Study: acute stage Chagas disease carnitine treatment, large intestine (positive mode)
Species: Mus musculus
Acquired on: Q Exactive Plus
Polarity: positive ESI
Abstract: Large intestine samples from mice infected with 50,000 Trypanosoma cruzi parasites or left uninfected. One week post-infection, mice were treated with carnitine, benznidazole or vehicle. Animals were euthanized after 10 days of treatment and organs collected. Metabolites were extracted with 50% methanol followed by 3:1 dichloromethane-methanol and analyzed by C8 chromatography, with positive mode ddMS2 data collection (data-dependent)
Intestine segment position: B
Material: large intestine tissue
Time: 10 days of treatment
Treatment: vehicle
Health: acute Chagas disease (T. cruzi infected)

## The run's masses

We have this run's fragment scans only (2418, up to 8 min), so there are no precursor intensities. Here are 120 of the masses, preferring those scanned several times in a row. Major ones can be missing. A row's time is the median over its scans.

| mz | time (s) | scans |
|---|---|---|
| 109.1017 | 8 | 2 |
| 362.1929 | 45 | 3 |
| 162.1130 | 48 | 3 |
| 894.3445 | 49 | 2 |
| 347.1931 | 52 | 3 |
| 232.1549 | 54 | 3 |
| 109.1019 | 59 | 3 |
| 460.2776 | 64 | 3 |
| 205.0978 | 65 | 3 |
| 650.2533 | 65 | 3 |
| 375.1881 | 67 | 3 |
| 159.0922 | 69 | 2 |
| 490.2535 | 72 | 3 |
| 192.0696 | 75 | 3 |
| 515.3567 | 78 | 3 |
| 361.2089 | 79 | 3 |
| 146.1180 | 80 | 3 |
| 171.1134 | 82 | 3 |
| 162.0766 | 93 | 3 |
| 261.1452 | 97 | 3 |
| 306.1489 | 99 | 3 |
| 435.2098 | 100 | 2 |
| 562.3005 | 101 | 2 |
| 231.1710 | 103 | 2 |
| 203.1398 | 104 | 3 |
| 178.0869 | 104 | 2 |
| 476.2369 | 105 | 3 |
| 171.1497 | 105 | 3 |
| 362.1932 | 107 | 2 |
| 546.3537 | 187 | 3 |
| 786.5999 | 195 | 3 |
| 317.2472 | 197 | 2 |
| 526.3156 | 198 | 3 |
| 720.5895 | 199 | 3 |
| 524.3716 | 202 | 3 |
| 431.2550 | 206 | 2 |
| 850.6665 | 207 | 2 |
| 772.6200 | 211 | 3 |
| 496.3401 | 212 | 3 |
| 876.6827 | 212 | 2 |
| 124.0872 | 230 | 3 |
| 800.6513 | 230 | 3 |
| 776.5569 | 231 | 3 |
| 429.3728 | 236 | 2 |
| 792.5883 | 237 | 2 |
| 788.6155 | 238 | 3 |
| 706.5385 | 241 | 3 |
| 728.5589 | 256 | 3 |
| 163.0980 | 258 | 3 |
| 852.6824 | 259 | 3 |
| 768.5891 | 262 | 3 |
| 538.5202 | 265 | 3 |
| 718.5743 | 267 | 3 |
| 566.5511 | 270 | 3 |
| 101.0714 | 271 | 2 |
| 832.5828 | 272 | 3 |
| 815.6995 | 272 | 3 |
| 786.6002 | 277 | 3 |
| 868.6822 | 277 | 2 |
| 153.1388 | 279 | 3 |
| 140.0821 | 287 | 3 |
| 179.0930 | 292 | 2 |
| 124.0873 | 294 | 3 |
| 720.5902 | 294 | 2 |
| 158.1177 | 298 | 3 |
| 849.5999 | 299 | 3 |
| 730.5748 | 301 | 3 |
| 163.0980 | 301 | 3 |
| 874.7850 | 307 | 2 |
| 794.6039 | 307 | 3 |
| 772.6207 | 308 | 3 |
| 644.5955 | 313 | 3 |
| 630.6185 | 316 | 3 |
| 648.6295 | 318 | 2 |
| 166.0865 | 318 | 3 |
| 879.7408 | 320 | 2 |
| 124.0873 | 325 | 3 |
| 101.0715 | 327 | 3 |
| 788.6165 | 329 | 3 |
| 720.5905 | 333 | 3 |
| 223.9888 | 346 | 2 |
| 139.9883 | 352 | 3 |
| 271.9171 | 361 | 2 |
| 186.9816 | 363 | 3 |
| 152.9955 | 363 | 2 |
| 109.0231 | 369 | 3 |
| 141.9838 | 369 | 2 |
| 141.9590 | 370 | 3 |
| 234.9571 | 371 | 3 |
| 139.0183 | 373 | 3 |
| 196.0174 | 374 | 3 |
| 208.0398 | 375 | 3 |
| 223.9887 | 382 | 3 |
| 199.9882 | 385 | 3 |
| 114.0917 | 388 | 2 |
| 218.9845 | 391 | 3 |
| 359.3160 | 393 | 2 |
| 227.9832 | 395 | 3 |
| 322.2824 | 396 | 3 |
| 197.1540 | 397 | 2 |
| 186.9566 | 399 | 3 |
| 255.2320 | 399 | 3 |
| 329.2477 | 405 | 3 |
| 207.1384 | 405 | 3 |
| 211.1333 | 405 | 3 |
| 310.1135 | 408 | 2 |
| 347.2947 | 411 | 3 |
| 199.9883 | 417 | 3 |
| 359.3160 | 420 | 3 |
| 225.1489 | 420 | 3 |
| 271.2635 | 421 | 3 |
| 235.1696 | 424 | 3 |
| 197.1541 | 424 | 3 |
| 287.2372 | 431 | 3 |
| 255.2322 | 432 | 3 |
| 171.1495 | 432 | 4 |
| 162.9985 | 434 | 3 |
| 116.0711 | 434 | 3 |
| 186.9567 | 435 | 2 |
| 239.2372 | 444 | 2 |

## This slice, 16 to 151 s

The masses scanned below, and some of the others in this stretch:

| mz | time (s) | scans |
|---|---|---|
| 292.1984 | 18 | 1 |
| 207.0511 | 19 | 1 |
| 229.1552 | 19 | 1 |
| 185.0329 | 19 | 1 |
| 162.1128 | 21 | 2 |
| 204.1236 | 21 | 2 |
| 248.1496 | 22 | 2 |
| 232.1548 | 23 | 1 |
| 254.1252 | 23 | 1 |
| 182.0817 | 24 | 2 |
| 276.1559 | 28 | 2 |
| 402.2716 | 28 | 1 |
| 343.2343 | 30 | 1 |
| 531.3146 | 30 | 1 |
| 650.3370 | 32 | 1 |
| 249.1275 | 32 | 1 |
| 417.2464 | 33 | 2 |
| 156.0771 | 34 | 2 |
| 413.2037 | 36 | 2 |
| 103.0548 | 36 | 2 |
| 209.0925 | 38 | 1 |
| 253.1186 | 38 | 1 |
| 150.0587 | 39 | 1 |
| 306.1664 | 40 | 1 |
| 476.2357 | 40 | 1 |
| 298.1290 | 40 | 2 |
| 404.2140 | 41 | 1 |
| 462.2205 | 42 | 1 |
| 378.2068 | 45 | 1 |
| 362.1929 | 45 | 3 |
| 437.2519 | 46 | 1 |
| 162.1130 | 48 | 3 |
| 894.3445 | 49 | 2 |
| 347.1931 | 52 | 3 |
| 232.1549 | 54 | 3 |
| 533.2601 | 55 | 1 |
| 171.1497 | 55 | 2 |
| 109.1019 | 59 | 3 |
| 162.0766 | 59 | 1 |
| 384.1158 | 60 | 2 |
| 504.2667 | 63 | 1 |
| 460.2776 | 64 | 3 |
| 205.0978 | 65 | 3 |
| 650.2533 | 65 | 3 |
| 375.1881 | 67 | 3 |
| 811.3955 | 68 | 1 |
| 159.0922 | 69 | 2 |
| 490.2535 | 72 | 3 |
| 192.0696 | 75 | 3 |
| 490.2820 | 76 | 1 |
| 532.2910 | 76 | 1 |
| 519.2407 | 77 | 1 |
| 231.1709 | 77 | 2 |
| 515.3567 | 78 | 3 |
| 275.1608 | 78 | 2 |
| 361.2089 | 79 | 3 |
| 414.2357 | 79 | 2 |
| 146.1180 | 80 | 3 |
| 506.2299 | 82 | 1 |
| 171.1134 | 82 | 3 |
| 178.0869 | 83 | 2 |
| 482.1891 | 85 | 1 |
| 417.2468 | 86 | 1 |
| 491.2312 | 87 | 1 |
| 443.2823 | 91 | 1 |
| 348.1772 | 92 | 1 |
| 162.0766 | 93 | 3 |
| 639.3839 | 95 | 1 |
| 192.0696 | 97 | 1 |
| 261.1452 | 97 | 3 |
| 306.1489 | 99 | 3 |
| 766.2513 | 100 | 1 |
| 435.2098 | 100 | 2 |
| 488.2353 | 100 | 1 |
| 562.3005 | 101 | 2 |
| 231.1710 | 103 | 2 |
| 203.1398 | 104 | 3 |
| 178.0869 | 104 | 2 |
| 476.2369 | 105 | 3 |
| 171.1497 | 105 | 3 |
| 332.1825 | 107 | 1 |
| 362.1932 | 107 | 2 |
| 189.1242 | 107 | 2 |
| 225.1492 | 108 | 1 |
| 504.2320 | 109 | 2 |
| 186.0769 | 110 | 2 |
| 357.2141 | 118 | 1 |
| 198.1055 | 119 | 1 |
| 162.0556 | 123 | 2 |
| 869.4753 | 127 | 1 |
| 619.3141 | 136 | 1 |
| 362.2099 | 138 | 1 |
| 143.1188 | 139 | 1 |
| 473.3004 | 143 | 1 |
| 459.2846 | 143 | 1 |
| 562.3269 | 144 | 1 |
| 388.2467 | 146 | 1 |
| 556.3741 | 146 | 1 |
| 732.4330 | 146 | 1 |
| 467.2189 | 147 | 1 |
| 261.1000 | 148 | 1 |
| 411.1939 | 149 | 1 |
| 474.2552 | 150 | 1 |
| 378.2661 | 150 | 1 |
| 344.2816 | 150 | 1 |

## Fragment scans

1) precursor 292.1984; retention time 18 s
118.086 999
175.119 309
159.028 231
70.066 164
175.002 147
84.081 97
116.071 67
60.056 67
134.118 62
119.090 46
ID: Small ions: 134.118 C6H16NO2+, 118.086 C5H12NO2+, 116.071 C5H10NO2+, 84.081 C5H10N+, 70.066 C4H8N+.

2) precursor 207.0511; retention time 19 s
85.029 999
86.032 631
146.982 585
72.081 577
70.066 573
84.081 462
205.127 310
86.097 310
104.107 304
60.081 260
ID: Small ions: 85.029 C4H5O2+.

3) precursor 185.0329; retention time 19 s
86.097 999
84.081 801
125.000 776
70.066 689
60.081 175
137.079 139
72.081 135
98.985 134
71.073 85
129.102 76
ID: Not annotated.

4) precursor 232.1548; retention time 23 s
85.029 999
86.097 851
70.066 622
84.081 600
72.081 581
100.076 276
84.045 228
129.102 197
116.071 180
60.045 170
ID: Ion formula C11H22NO4+; adduct and structure open. Class: Fatty Acyls. A better scan would help confirm this.
Annotated peaks:
116.071: C5H10NO2+
100.076: C5H10NO+
86.097: C5H12N+
85.029: C4H5O2+
84.081: C5H10N+
84.045: C4H6NO+
72.081: C4H10N+
70.066: C4H8N+
60.045: C2H6NO+

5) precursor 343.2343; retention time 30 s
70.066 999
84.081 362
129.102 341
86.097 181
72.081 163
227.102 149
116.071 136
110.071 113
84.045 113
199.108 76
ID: Small ions: 116.071 C5H10NO2+, 110.071 C5H8N3+, 86.097 C5H12N+, 84.081 C5H10N+, 84.045 C4H6NO+, 72.081 C4H10N+, 70.066 C4H8N+. Tentative formulas, best first: C16H31N4O4+, score 0.49. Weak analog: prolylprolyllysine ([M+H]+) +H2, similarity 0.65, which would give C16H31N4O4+.

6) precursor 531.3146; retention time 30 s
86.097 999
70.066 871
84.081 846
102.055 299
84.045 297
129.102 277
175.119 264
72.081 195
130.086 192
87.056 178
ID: Best ion formula, uncertain: C23H43N6O8+. This spectrum alone may not be enough to confirm it.
Annotated peaks:
175.119: C6H15N4O2+
130.086: C6H12NO2+
129.102: C6H13N2O+
102.055: C4H8NO2+
87.056: C3H7N2O+
86.097: C5H12N+
84.081: C5H10N+
84.045: C4H6NO+
72.081: C4H10N+
70.066: C4H8N+

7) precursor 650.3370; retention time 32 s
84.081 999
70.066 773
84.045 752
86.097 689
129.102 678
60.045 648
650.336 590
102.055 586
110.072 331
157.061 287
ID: Small ions: 157.061 C6H9N2O3+, 110.072 C5H8N3+, 102.055 C4H8NO2+, 86.097 C5H12N+, 84.081 C5H10N+, 84.045 C4H6NO+, 70.066 C4H8N+, 60.045 C2H6NO+.

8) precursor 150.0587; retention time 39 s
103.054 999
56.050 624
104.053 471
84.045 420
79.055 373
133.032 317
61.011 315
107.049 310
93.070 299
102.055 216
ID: [M+H]+ of C5H11NO2S, probably Methionine, CSCCC(N)C(=O)O. Class: Carboxylic acids and derivatives.
Annotated peaks:
133.032: C5H9O2S+ (NH3 lost)
104.053: C4H10NS+ (CH2O2 lost)
102.055: C4H8NO2+ (CH4S lost)
84.045: C4H6NO+
61.011: C2H5S+ (C3H7NO2 lost)
56.050: C3H6N+ (C2H6O2S lost)
Candidates for C5H11NO2S [M+H]+, with the chance of each:
Methionine, CSCCC(N)C(=O)O 0.82
other 0.18

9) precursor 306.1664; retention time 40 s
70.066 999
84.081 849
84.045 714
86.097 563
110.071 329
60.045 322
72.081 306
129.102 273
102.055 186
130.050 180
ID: Best ion formula, uncertain: C12H24N3O6+. This spectrum alone may not be enough to confirm it.
Annotated peaks:
130.050: C5H8NO3+
129.102: C6H13N2O+
110.071: C5H8N3+
102.055: C4H8NO2+
86.097: C5H12N+
84.081: C5H10N+
84.045: C4H6NO+
72.081: C4H10N+
70.066: C4H8N+
60.045: C2H6NO+
Candidates for C12H23N3O6 [M+H]+, with the chance of each:
Ser-Ser-Ile, CCC(C)C(NC(=O)C(CO)NC(=O)C(N)CO)C(=O)O 0.07
Ser-Ser-Leu, CC(C)CC(NC(=O)C(CO)NC(=O)C(N)CO)C(=O)O 0.04
other 0.89

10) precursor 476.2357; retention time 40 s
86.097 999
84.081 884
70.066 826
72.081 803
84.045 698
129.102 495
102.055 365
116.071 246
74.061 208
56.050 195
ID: C19H34N5O9+; most likely C19H33N5O9 as [M+H]+. No structure assigned.
Annotated peaks:
129.102: C6H13N2O+
116.071: C5H10NO2+
102.055: C4H8NO2+
86.097: C5H12N+
84.081: C5H10N+
84.045: C4H6NO+
74.061: C3H8NO+
72.081: C4H10N+
70.066: C4H8N+
56.050: C3H6N+

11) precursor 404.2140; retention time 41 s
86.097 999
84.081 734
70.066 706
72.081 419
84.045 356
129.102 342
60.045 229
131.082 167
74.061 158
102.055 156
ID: Small ions: 131.082 C5H11N2O2+, 102.055 C4H8NO2+, 86.097 C5H12N+, 84.081 C5H10N+, 84.045 C4H6NO+, 74.061 C3H8NO+, 72.081 C4H10N+, 70.066 C4H8N+, 60.045 C2H6NO+. Tentative formulas, best first: C16H30N5O7+, score 0.13.

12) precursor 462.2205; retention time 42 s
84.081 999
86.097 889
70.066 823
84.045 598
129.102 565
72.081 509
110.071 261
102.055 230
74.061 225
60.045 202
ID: C18H32N5O9+; most likely C18H31N5O9 as [M+H]+. No structure assigned.
Annotated peaks:
129.102: C6H13N2O+
110.071: C5H8N3+
102.055: C4H8NO2+
86.097: C5H12N+
84.081: C5H10N+
84.045: C4H6NO+
74.061: C3H8NO+
72.081: C4H10N+
70.066: C4H8N+
60.045: C2H6NO+

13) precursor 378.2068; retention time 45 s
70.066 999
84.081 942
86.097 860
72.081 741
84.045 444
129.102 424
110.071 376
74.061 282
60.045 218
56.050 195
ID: Small ions: 110.071 C5H8N3+, 86.097 C5H12N+, 84.081 C5H10N+, 84.045 C4H6NO+, 74.061 C3H8NO+, 72.081 C4H10N+, 70.066 C4H8N+, 60.045 C2H6NO+, 56.050 C3H6N+. Tentative formulas, best first: C16H32N3O5S+, score 0.09.

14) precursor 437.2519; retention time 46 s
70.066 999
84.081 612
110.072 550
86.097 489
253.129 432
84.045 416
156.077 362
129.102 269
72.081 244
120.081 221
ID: Small ions: 156.077 C6H10N3O2+, 120.081 C8H10N+, 110.072 C5H8N3+, 86.097 C5H12N+, 84.081 C5H10N+, 84.045 C4H6NO+, 72.081 C4H10N+, 70.066 C4H8N+.

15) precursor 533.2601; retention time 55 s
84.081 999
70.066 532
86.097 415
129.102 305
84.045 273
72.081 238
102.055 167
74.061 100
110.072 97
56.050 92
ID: Small ions: 110.072 C5H8N3+, 102.055 C4H8NO2+, 86.097 C5H12N+, 84.081 C5H10N+, 84.045 C4H6NO+, 74.061 C3H8NO+, 72.081 C4H10N+, 70.066 C4H8N+, 56.050 C3H6N+.

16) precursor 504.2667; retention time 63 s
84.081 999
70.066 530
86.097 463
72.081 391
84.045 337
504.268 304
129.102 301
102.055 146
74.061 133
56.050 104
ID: Small ions: 102.055 C4H8NO2+, 86.097 C5H12N+, 84.081 C5H10N+, 84.045 C4H6NO+, 74.061 C3H8NO+, 72.081 C4H10N+, 70.066 C4H8N+, 56.050 C3H6N+.

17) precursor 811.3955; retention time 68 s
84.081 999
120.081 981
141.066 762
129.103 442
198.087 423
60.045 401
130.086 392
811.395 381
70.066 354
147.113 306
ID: Small ions: 147.113 C6H15N2O2+, 141.066 C6H9N2O2+, 129.103 C6H13N2O+, 120.081 C8H10N+, 84.081 C5H10N+, 70.066 C4H8N+, 60.045 C2H6NO+.

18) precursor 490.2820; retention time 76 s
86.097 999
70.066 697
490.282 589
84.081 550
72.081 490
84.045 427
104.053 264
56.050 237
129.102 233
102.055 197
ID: Small ions: 102.055 C4H8NO2+, 86.097 C5H12N+, 84.081 C5H10N+, 84.045 C4H6NO+, 72.081 C4H10N+, 70.066 C4H8N+, 56.050 C3H6N+.

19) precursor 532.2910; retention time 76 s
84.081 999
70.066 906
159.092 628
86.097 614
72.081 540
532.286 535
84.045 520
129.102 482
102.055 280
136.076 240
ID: Small ions: 159.092 C10H11N2+, 102.055 C4H8NO2+, 86.097 C5H12N+, 84.081 C5H10N+, 84.045 C4H6NO+, 72.081 C4H10N+, 70.066 C4H8N+.

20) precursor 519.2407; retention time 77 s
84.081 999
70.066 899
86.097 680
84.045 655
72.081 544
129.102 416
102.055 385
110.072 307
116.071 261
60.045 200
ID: Small ions: 116.071 C5H10NO2+, 110.072 C5H8N3+, 102.055 C4H8NO2+, 86.097 C5H12N+, 84.081 C5H10N+, 84.045 C4H6NO+, 72.081 C4H10N+, 70.066 C4H8N+, 60.045 C2H6NO+. Tentative formulas, best first: C19H39N2O14+, score 0.24.

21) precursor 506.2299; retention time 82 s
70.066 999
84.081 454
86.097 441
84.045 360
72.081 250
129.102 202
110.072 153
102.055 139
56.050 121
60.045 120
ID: Small ions: 110.072 C5H8N3+, 102.055 C4H8NO2+, 86.097 C5H12N+, 84.081 C5H10N+, 84.045 C4H6NO+, 72.081 C4H10N+, 70.066 C4H8N+, 60.045 C2H6NO+, 56.050 C3H6N+.

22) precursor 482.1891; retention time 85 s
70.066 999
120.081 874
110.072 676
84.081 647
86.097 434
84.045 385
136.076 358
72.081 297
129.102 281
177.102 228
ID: Small ions: 120.081 C8H10N+, 110.072 C5H8N3+, 86.097 C5H12N+, 84.081 C5H10N+, 84.045 C4H6NO+, 72.081 C4H10N+, 70.066 C4H8N+.

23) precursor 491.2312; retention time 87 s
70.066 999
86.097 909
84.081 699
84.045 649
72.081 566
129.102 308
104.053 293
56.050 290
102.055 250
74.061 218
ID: Small ions: 102.055 C4H8NO2+, 86.097 C5H12N+, 84.081 C5H10N+, 84.045 C4H6NO+, 74.061 C3H8NO+, 72.081 C4H10N+, 70.066 C4H8N+, 56.050 C3H6N+.

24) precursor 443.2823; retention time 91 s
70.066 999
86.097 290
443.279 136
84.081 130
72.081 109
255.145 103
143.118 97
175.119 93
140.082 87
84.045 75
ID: Small ions: 140.082 C6H10N3O+, 86.097 C5H12N+, 84.081 C5H10N+, 84.045 C4H6NO+, 72.081 C4H10N+, 70.066 C4H8N+.

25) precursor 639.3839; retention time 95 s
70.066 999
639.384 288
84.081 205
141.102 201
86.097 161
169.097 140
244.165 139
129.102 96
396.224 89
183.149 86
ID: [M+H]+ of C29H50N8O8; a weak lead is CC(C)CC(NC(=O)C1CCCN1C(=O)C(C)N)C(=O)NC(CC(N)=O)C(=O)N1CCCC1C(=O)NC(CCCCN)C(=O)O or something close to it. Class: Peptidomimetics.
Annotated peaks:
639.384: C29H51N8O8+ precursor
396.224: C18H30N5O5+
183.149: C10H19N2O+
169.097: C8H13N2O2+
141.102: C7H13N2O+
129.102: C6H13N2O+
86.097: C5H12N+
84.081: C5H10N+
70.066: C4H8N+
Candidates for C29H50N8O8 [M+H]+, with the chance of each:
CC(C)CC(NC(=O)C1CCCN1C(=O)C(C)N)C(=O)NC(CC(N)=O)C(=O)N1CCCC1C(=O)NC(CCCCN)C(=O)O 0.35
other 0.65

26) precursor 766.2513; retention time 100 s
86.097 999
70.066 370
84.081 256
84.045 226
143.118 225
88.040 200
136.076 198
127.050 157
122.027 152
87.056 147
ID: C27H44N9O13S2+; most likely C27H43N9O13S2 as [M+H]+. No structure assigned.
Annotated peaks:
143.118: C7H15N2O+
136.076: C8H10NO+
127.050: C5H7N2O2+
122.027: C3H8NO2S+
88.040: C3H6NO2+
87.056: C3H7N2O+
86.097: C5H12N+
84.081: C5H10N+
84.045: C4H6NO+
70.066: C4H8N+

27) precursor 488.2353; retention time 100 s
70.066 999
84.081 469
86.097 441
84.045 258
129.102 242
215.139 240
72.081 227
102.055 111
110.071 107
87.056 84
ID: C20H34N5O9+; most likely C20H33N5O9 as [M+H]+. No structure assigned.
Annotated peaks:
129.102: C6H13N2O+
110.071: C5H8N3+
102.055: C4H8NO2+
87.056: C3H7N2O+
86.097: C5H12N+
84.081: C5H10N+
84.045: C4H6NO+
72.081: C4H10N+
70.066: C4H8N+

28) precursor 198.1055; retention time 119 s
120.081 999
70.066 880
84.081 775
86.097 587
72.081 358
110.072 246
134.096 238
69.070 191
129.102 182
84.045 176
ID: Small ions: 134.096 C9H12N+, 120.081 C8H10N+, 110.072 C5H8N3+, 86.097 C5H12N+, 84.081 C5H10N+, 72.081 C4H10N+, 70.066 C4H8N+, 69.070 C5H9+.

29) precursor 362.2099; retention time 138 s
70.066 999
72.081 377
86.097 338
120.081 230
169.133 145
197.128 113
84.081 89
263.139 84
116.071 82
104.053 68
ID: C19H28N3O4+; most likely C19H27N3O4 as [M+H]+. No structure assigned.
Annotated peaks:
263.139: C14H19N2O3+ (C5H9NO lost)
197.128: C10H17N2O2+
169.133: C9H17N2O+
120.081: C8H10N+
116.071: C5H10NO2+
86.097: C5H12N+
84.081: C5H10N+
72.081: C4H10N+
70.066: C4H8N+
Candidates for C19H27N3O4 [M+H]+, with the chance of each:
Pro-Phe-Val, CC(C)C(NC(=O)C(Cc1ccccc1)NC(=O)C1CCCN1)C(=O)O 0.09
Phe-Pro-Val, CC(C)C(NC(=O)C1CCCN1C(=O)C(N)Cc1ccccc1)C(=O)O 0.03
other 0.88

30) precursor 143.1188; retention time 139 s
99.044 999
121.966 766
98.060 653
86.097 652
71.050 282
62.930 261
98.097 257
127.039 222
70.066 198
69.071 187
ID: Losses from the precursor: CH3NO to 98.097, C2H7N to 98.060. Small ions: 98.097 C6H12N+, 98.060 C5H8NO+, 86.097 C5H12N+, 71.050 C4H7O+, 70.066 C4H8N+, 69.071 C5H9+.

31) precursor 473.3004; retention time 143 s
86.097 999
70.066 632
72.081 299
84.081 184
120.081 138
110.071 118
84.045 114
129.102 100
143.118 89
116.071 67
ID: Small ions: 120.081 C8H10N+, 116.071 C5H10NO2+, 110.071 C5H8N3+, 86.097 C5H12N+, 84.081 C5H10N+, 84.045 C4H6NO+, 72.081 C4H10N+, 70.066 C4H8N+. Tentative formulas, best first: C27H41N2O5+, score 0.33.

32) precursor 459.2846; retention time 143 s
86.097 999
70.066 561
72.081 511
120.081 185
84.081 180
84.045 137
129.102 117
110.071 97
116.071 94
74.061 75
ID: Best ion formula, uncertain: C21H39N4O7+.
Annotated peaks:
129.102: C6H13N2O+
120.081: C8H10N+
116.071: C5H10NO2+
110.071: C5H8N3+
86.097: C5H12N+
84.081: C5H10N+
84.045: C4H6NO+
74.061: C3H8NO+
72.081: C4H10N+
70.066: C4H8N+

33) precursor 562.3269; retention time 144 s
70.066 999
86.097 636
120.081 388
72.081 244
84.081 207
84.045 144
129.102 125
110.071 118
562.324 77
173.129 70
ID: Small ions: 120.081 C8H10N+, 110.071 C5H8N3+, 86.097 C5H12N+, 84.081 C5H10N+, 84.045 C4H6NO+, 72.081 C4H10N+, 70.066 C4H8N+. Tentative formulas, best first: C33H44N3O5+, score 0.13.

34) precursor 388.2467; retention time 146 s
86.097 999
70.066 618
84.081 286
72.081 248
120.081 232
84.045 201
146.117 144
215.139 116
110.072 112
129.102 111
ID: Small ions: 120.081 C8H10N+, 110.072 C5H8N3+, 86.097 C5H12N+, 84.081 C5H10N+, 84.045 C4H6NO+, 72.081 C4H10N+, 70.066 C4H8N+.

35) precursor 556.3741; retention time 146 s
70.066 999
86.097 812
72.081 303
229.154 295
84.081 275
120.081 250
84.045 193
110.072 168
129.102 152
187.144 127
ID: Best ion formula, uncertain: C27H50N5O7+.
Annotated peaks:
229.154: C11H21N2O3+
187.144: C9H19N2O2+
129.102: C6H13N2O+
120.081: C8H10N+
110.072: C5H8N3+
86.097: C5H12N+
84.081: C5H10N+
84.045: C4H6NO+
72.081: C4H10N+
70.066: C4H8N+

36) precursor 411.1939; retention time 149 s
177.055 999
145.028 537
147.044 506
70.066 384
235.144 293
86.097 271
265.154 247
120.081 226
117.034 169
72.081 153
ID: [M+H]+ of C23H26N2O5, probably COc1cc(C=CC(=O)NCCCCNC(=O)C=Cc2ccc(O)cc2)ccc1O.
Annotated peaks:
265.154: C14H21N2O3+
235.144: C13H19N2O2+ (*NCCCCNC(=O)C=Cc1ccc(O)cc1)
177.055: C10H9O3+ feruloyl acylium
147.044: C9H7O2+ coumaroyl acylium
145.028: C9H5O2+
120.081: C8H10N+
117.034: C8H5O+
86.097: C5H12N+
72.081: C4H10N+
70.066: C4H8N+
Candidates for C23H26N2O5 [M+H]+, with the chance of each:
COc1cc(C=CC(=O)NCCCCNC(=O)C=Cc2ccc(O)cc2)ccc1O 0.70
Coumaroyl feruloylputrescine, COc1cc(C=CC(=O)N(CCCCN)C(=O)C=Cc2ccc(O)cc2)ccc1O 0.04
other 0.26

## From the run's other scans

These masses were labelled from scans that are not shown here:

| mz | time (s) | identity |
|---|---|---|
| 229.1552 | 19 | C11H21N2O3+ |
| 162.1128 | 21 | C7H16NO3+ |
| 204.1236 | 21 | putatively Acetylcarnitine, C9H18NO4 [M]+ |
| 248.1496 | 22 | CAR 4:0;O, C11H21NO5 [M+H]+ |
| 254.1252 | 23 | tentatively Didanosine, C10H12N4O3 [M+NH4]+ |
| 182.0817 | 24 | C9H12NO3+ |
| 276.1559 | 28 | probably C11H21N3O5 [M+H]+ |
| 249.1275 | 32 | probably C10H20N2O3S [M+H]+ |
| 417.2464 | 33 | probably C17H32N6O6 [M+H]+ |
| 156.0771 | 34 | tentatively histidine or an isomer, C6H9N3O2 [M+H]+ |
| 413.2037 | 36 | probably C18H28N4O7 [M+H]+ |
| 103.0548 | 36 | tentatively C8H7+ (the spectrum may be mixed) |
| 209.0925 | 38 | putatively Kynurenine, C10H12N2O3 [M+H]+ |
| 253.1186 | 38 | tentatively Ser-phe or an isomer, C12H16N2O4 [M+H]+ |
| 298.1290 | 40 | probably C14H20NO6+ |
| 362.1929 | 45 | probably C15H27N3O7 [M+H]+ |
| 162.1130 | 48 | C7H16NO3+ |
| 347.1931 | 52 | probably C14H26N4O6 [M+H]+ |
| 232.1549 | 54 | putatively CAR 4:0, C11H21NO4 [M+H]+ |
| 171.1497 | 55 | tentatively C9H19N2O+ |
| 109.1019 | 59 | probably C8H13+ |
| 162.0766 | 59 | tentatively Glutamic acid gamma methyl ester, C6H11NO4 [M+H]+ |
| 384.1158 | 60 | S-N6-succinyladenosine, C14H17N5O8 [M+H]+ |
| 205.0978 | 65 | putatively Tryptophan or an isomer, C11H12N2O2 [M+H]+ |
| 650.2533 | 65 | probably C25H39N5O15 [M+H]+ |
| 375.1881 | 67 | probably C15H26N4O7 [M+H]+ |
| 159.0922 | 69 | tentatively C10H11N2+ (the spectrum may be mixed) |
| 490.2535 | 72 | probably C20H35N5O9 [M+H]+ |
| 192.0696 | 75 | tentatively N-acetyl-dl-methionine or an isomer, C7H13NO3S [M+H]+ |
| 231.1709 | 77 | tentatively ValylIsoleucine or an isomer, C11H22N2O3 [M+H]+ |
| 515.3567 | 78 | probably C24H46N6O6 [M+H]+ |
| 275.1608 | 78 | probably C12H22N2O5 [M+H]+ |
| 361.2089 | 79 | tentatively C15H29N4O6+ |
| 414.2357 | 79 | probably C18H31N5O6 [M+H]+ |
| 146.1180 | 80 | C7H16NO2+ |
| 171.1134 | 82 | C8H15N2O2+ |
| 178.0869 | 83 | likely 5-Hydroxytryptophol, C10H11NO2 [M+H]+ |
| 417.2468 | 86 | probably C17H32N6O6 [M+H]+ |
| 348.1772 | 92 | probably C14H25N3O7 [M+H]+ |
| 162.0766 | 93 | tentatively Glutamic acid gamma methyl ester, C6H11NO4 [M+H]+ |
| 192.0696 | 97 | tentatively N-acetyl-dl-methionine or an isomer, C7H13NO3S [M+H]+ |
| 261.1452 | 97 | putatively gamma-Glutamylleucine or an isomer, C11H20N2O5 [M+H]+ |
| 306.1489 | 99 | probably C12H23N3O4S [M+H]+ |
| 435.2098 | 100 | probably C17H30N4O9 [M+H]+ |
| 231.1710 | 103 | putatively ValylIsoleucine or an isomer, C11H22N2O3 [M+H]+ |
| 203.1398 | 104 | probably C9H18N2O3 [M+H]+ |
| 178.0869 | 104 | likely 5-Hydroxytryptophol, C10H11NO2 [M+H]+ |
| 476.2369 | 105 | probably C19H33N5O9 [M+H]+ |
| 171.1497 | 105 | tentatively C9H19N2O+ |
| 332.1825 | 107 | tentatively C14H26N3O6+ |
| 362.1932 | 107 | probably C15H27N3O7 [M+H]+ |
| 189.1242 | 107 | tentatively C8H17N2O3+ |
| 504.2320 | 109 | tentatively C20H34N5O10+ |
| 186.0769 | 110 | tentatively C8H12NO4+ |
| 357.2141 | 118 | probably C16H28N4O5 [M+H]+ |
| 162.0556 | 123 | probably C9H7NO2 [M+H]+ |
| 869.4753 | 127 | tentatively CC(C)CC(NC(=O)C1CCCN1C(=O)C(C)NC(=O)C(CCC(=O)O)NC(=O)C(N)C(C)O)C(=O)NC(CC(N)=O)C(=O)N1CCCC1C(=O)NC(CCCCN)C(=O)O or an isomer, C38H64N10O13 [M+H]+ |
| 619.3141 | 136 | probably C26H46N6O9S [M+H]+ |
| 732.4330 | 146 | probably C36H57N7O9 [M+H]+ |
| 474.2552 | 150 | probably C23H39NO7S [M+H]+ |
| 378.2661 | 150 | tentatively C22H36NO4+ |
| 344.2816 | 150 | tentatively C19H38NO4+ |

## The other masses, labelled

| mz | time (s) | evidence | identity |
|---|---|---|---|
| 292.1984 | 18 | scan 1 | unknown |
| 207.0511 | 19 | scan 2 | unknown |
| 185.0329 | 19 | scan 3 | unknown |
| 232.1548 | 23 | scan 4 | probably C11H22NO4+ |
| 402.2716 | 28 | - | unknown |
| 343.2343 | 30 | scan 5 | unknown |
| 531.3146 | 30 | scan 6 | tentatively C23H43N6O8+ |
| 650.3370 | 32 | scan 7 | unknown |
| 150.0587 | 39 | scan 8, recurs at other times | likely Methionine, C5H11NO2S [M+H]+ (perhaps background, or a peak's tail) |
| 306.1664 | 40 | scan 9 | tentatively C12H24N3O6+ |
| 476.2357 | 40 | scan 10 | probably C19H33N5O9 [M+H]+ |
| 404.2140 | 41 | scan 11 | unknown |
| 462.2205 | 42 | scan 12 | probably C18H31N5O9 [M+H]+ |
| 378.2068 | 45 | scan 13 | unknown |
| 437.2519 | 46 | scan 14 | unknown |
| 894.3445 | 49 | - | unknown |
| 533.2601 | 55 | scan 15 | unknown |
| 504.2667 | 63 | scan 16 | unknown |
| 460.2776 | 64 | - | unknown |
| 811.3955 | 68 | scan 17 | unknown |
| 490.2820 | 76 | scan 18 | unknown |
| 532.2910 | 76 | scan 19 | unknown |
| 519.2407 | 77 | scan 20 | unknown |
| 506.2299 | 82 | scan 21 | unknown |
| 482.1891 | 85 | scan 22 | unknown |
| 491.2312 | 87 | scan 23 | unknown |
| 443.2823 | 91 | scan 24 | unknown |
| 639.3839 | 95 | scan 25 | tentatively CC(C)CC(NC(=O)C1CCCN1C(=O)C(C)N)C(=O)NC(CC(N)=O)C(=O)N1CCCC1C(=O)NC(CCCCN)C(=O)O or an isomer, C29H50N8O8 [M+H]+ |
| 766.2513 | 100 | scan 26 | probably C27H43N9O13S2 [M+H]+ |
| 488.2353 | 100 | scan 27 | probably C20H33N5O9 [M+H]+ |
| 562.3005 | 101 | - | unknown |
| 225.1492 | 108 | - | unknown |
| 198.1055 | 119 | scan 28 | unknown |
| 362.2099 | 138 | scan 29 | probably C19H27N3O4 [M+H]+ |
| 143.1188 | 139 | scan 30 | unknown |
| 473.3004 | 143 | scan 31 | unknown |
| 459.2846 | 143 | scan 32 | tentatively C21H39N4O7+ |
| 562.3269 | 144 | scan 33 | unknown |
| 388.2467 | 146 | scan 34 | unknown |
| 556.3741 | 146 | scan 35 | tentatively C27H50N5O7+ |
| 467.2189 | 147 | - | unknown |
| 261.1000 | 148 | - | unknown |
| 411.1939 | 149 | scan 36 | likely COc1cc(C=CC(=O)NCCCCNC(=O)C=Cc2ccc(O)cc2)ccc1O, C23H26N2O5 [M+H]+ |